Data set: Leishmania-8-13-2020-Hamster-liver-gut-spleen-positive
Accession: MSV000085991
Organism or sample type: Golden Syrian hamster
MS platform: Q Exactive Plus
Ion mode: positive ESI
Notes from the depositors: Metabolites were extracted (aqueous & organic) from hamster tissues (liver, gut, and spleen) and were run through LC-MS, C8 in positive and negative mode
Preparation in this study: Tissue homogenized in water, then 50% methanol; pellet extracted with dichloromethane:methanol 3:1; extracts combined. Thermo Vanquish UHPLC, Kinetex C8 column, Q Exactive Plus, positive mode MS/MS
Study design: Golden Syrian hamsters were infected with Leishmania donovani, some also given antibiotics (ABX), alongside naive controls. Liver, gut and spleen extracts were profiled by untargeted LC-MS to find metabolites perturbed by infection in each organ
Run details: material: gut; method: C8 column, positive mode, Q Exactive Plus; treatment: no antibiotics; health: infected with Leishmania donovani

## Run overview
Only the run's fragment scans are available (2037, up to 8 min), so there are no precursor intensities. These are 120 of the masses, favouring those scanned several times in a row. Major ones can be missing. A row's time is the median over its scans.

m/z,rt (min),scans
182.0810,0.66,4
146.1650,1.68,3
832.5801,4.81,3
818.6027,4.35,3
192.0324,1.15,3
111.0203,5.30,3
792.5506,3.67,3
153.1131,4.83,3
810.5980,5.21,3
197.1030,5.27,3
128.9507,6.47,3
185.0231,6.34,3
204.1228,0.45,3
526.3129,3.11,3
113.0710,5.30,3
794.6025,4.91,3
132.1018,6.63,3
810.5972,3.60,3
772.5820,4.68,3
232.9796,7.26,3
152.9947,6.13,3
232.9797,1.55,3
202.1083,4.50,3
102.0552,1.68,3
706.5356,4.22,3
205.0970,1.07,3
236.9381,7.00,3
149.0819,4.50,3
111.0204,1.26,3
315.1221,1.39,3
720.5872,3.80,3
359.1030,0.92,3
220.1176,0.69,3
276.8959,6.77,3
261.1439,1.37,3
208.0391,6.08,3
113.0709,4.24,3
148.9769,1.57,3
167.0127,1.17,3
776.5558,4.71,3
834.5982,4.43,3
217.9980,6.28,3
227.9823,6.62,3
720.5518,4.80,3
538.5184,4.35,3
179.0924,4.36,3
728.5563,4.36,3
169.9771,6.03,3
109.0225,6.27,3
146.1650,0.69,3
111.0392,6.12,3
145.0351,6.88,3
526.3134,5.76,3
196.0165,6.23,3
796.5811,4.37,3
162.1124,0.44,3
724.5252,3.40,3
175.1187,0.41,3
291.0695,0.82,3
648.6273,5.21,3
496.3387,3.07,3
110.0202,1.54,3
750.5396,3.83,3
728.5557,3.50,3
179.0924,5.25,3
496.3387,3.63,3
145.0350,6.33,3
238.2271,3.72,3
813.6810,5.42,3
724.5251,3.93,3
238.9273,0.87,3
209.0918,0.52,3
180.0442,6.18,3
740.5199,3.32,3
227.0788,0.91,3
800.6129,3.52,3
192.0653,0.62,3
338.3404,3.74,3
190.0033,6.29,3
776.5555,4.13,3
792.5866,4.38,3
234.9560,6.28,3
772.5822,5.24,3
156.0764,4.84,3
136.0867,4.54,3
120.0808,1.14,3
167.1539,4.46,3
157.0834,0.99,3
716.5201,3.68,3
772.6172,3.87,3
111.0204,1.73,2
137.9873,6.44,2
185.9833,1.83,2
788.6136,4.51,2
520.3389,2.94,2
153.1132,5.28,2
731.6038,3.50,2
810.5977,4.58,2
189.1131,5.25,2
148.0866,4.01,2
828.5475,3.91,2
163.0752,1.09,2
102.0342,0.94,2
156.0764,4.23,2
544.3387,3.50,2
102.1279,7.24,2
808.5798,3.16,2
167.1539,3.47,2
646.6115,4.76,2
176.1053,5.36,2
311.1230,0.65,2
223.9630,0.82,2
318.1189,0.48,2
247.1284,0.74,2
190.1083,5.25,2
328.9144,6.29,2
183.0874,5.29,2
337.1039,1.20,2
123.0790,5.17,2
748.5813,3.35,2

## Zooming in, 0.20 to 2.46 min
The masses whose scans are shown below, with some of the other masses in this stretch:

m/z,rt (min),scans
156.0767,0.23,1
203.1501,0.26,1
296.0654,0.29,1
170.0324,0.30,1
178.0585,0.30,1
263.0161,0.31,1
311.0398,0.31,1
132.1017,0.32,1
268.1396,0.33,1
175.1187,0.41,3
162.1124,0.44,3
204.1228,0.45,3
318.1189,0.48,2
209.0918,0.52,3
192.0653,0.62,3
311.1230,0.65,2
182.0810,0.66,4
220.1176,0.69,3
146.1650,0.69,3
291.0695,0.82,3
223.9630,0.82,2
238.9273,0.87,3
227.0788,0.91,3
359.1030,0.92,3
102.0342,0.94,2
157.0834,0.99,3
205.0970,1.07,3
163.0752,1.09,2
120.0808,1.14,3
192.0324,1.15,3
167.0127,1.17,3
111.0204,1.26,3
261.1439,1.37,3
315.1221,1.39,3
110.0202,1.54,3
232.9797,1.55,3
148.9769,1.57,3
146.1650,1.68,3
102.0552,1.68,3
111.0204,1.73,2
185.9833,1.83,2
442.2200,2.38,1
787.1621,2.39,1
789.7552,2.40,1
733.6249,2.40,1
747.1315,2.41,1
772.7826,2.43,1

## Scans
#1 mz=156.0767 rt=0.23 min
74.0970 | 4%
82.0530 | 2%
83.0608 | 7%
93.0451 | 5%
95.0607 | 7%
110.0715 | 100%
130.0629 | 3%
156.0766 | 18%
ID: histidine, C6H9N3O2, [M+H]+, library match (level 2). SMILES NC(Cc1cnc[nH]1)C(=O)O

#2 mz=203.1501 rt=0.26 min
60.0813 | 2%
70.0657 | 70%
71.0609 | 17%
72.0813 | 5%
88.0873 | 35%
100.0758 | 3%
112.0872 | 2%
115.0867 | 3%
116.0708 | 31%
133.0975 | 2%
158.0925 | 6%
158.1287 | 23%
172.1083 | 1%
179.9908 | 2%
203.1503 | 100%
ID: Precursor loses CH3NO to 158.1287. [M+H]+ of C8H18N4O2; best candidate, uncertain: Symmetric dimethylarginine, CN=C(NC)NCCCC(N)C(=O)O. Class: Carboxylic acids and derivatives.
Structure candidates for C8H18N4O2 [M+H]+, most likely first: Symmetric dimethylarginine, CN=C(NC)NCCCC(N)C(=O)O (0.52) | N,N-dimethylarginine, [H]N=C(NCCCC(N)C(=O)O)N(C)C (0.12) | something else (0.36)

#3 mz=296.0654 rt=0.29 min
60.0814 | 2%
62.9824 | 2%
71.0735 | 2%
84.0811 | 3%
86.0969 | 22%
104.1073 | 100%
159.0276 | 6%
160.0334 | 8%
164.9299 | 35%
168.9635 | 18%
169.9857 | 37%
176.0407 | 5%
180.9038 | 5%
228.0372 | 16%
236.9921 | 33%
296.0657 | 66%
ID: Precursor loses C3H9N to 236.9921. [M+K]+ of C8H20NO6P, probably Glycero-3-phosphocholine, C[N+](C)(C)CCOP(=O)([O-])OCC(O)CO.
Structure candidates for C8H20NO6P [M+K]+, most likely first: Glycero-3-phosphocholine, C[N+](C)(C)CCOP(=O)([O-])OCC(O)CO (0.87) | something else (0.13)

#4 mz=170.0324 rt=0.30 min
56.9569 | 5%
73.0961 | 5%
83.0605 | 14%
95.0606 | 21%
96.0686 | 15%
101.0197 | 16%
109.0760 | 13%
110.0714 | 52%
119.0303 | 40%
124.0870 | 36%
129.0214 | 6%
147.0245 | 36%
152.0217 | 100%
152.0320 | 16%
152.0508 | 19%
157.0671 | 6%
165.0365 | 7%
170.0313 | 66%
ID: Precursor loses H2O to 152.0217. Ion formula probably C4H9KN3O2+. Another ion of the same compound would help confirm this.

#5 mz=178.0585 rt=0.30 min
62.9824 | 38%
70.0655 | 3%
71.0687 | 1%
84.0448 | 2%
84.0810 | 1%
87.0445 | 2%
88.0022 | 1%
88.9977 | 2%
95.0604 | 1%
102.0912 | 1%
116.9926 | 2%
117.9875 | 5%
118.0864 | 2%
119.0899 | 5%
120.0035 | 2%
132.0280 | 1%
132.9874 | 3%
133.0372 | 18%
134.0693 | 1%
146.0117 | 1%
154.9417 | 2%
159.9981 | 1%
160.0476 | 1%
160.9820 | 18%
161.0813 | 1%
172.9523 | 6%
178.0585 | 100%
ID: Appears at about the same time as scan 1, and the two masses fit one molecule, C6H9N3O2, as [M+H]+ there and [M+Na]+ here. That would make the ion C6H9N3NaO2+.

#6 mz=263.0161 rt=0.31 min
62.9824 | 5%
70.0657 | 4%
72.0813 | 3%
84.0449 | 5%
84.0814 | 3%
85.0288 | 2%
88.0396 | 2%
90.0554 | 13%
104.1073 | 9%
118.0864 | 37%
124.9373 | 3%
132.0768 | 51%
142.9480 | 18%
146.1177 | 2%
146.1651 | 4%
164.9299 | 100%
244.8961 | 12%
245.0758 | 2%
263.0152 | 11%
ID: Likely inorganic or metal-containing ion. This scan alone may not settle the call.

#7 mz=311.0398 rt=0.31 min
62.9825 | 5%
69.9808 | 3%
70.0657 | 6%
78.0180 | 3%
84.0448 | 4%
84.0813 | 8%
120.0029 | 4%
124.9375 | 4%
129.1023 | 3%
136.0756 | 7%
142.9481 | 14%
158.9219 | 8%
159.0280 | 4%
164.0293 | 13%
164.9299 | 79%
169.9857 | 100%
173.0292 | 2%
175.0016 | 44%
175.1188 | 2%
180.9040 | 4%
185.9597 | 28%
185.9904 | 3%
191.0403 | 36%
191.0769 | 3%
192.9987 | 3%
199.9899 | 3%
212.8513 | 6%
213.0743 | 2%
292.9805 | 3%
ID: By mass alone: 84.0813 C5H10N+, 70.0657 C4H8N+. No formula scored well. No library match.

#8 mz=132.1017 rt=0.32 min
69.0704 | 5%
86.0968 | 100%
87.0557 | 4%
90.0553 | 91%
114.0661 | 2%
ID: Precursor loses C3H6 to 90.0553, CH2O2 to 86.0968. [M+H]+ of C6H13NO2; a weak lead is Leucine, CC(C)CC(N)C(=O)O or something close to it. Class: Carboxylic acids and derivatives.

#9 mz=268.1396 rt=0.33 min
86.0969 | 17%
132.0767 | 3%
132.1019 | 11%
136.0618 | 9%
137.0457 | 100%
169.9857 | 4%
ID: Likely formula C11H17N5O3 ([M+H]+, ion C11H18N5O3+). Class: Carboxylic acids and derivatives.

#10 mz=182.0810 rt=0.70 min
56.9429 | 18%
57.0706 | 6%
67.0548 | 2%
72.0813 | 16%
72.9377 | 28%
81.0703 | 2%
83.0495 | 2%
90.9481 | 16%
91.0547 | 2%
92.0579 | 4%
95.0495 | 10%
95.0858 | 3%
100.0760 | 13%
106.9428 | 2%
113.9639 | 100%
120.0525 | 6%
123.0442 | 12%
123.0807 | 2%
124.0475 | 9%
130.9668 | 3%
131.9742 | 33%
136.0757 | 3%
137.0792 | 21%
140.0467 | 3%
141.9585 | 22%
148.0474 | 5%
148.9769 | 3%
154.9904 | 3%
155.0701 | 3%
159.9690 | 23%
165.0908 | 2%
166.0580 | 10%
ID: Ion formula probably C9H12NO3+. Some main peaks are unassigned, so the spectrum may be mixed.

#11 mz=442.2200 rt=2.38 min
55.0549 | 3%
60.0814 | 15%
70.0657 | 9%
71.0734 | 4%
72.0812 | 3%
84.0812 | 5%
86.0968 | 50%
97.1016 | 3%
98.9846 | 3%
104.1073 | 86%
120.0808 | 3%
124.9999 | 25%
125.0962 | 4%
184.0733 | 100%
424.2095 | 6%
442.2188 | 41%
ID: Peaks explained: 184.0733 C5H15NO4P+, 104.1073 C5H14NO+, 86.0968 C5H12N+. Likely formula C18H36NO9P ([M+H]+, ion C18H37NO9P+). Class: Glycerophospholipids.

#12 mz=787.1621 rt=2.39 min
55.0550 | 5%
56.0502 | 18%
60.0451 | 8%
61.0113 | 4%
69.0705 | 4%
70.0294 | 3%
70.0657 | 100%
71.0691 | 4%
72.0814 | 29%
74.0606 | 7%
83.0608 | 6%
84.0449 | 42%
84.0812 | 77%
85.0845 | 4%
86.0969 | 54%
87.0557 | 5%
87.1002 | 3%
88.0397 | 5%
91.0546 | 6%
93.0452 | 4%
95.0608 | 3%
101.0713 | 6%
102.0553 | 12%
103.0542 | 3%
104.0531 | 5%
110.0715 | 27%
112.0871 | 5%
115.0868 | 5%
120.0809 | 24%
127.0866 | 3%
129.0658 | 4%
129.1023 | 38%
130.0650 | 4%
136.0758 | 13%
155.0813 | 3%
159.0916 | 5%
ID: By mass alone: 86.0969 C5H12N+, 84.0812 C5H10N+, 84.0449 C4H6NO+, 72.0814 C4H10N+, 70.0657 C4H8N+. Often a marker: 86.0969 (leucine or isoleucine immonium), 84.0812 (lysine or pipecolate immonium), 84.0449 (glutamate or glutamine fragment); isomers are possible. No formula scored well. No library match.

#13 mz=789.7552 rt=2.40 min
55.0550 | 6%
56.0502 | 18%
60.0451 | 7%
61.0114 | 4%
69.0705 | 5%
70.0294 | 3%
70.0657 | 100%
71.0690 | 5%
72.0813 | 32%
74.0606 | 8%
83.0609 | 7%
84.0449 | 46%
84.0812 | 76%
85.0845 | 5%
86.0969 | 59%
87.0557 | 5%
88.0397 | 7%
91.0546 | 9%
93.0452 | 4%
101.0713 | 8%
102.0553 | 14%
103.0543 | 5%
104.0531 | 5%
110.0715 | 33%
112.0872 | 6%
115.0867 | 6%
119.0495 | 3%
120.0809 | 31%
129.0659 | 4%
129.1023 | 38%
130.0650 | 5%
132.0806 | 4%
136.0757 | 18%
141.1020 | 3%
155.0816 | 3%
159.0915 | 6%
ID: By mass alone: 110.0715 C5H8N3+, 86.0969 C5H12N+, 84.0812 C5H10N+, 84.0449 C4H6NO+, 70.0657 C4H8N+. Often a marker: 110.0715 (histidine immonium), 86.0969 (leucine or isoleucine immonium), 84.0812 (lysine or pipecolate immonium); isomers are possible. No formula scored well. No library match.

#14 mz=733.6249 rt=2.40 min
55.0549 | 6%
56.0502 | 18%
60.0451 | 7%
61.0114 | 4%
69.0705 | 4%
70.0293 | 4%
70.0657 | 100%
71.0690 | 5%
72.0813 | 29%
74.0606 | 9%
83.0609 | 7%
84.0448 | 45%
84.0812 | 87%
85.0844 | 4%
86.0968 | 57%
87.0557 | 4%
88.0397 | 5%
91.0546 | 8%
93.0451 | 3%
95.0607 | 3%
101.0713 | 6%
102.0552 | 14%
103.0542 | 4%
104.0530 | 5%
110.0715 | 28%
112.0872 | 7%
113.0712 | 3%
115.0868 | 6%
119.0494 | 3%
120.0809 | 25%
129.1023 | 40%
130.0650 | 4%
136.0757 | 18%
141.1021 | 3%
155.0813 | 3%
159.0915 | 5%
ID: By mass alone: 86.0968 C5H12N+, 84.0812 C5H10N+, 84.0448 C4H6NO+, 72.0813 C4H10N+, 70.0657 C4H8N+. Often a marker: 86.0968 (leucine or isoleucine immonium), 84.0812 (lysine or pipecolate immonium), 84.0448 (glutamate or glutamine fragment); isomers are possible. No formula scored well. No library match.

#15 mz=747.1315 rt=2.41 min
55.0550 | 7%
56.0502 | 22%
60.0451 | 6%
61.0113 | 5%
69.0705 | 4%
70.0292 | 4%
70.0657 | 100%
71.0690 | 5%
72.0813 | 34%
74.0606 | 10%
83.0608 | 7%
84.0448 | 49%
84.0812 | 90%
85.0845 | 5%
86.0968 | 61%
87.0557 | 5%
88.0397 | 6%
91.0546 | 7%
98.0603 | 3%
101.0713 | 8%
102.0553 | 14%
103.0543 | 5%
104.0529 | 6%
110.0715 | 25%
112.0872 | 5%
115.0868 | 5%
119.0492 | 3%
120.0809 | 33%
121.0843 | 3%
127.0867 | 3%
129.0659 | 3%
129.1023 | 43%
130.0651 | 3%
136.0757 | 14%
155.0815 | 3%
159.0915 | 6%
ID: By mass alone: 86.0968 C5H12N+, 84.0812 C5H10N+, 84.0448 C4H6NO+, 72.0813 C4H10N+, 70.0657 C4H8N+. Often a marker: 86.0968 (leucine or isoleucine immonium), 84.0812 (lysine or pipecolate immonium), 84.0448 (glutamate or glutamine fragment); isomers are possible. No formula scored well. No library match.

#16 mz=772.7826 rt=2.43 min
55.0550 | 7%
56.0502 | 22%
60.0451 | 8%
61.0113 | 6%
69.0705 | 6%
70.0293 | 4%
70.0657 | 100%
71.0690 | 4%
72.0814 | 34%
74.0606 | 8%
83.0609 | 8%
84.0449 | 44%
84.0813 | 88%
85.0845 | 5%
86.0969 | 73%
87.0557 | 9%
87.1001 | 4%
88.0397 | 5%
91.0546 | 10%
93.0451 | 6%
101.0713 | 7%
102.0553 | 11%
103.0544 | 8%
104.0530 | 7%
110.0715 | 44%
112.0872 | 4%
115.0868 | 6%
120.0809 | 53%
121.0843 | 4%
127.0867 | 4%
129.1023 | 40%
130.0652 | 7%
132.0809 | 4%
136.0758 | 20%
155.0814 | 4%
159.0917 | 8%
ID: By mass alone: 120.0809 C8H10N+, 110.0715 C5H8N3+, 86.0969 C5H12N+, 84.0813 C5H10N+, 70.0657 C4H8N+. Often a marker: 120.0809 (phenylalanine immonium), 110.0715 (histidine immonium), 86.0969 (leucine or isoleucine immonium); isomers are possible. No formula scored well. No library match.

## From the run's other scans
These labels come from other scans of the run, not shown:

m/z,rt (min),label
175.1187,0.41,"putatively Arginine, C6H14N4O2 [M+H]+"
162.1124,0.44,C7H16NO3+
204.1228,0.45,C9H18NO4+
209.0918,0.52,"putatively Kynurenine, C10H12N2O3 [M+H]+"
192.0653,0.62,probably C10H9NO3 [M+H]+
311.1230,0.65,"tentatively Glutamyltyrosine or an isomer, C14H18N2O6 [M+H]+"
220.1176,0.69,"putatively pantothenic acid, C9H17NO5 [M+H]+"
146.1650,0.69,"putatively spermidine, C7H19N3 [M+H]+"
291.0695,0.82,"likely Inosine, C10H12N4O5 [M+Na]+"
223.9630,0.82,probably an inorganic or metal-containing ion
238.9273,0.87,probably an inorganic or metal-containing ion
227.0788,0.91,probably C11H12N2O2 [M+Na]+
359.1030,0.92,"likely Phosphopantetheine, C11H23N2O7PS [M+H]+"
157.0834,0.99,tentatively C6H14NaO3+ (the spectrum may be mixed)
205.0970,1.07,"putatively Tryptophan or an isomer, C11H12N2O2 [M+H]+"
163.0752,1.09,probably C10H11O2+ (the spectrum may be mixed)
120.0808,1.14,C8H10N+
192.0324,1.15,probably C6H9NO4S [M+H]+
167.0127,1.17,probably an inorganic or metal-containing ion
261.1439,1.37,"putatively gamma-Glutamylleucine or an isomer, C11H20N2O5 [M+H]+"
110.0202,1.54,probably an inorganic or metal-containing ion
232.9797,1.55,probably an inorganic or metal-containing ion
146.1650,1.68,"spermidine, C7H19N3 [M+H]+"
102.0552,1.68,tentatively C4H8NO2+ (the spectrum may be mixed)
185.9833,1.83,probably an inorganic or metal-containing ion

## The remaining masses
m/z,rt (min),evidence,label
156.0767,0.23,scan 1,"putatively histidine, C6H9N3O2 [M+H]+"
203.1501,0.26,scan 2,"tentatively Symmetric dimethylarginine, C8H18N4O2 [M+H]+"
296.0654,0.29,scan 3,"likely Glycero-3-phosphocholine, C8H20NO6P [M+K]+"
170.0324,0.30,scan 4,tentatively C4H9KN3O2+
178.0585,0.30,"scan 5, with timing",probably [M+Na]+ of the molecule that gives 156.0767 (putatively histidine)
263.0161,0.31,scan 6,probably an inorganic or metal-containing ion
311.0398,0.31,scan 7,no label
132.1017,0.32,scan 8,"tentatively Leucine or an isomer, C6H13NO2 [M+H]+"
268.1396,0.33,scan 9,probably C11H17N5O3 [M+H]+
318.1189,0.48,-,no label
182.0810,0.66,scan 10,tentatively C9H12NO3+ (the spectrum may be mixed)
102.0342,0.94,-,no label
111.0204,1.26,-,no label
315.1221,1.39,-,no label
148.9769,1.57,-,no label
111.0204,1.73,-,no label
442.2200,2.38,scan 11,probably C18H36NO9P [M+H]+
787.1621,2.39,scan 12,no label
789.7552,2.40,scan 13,no label
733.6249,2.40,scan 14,no label
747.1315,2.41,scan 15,no label
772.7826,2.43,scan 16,no label

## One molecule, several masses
- At 0.23 min, 2 masses probably come from one molecule, putatively histidine (C6H9N3O2): 156.0767 [M+H]+ and 178.0585 [M+Na]+.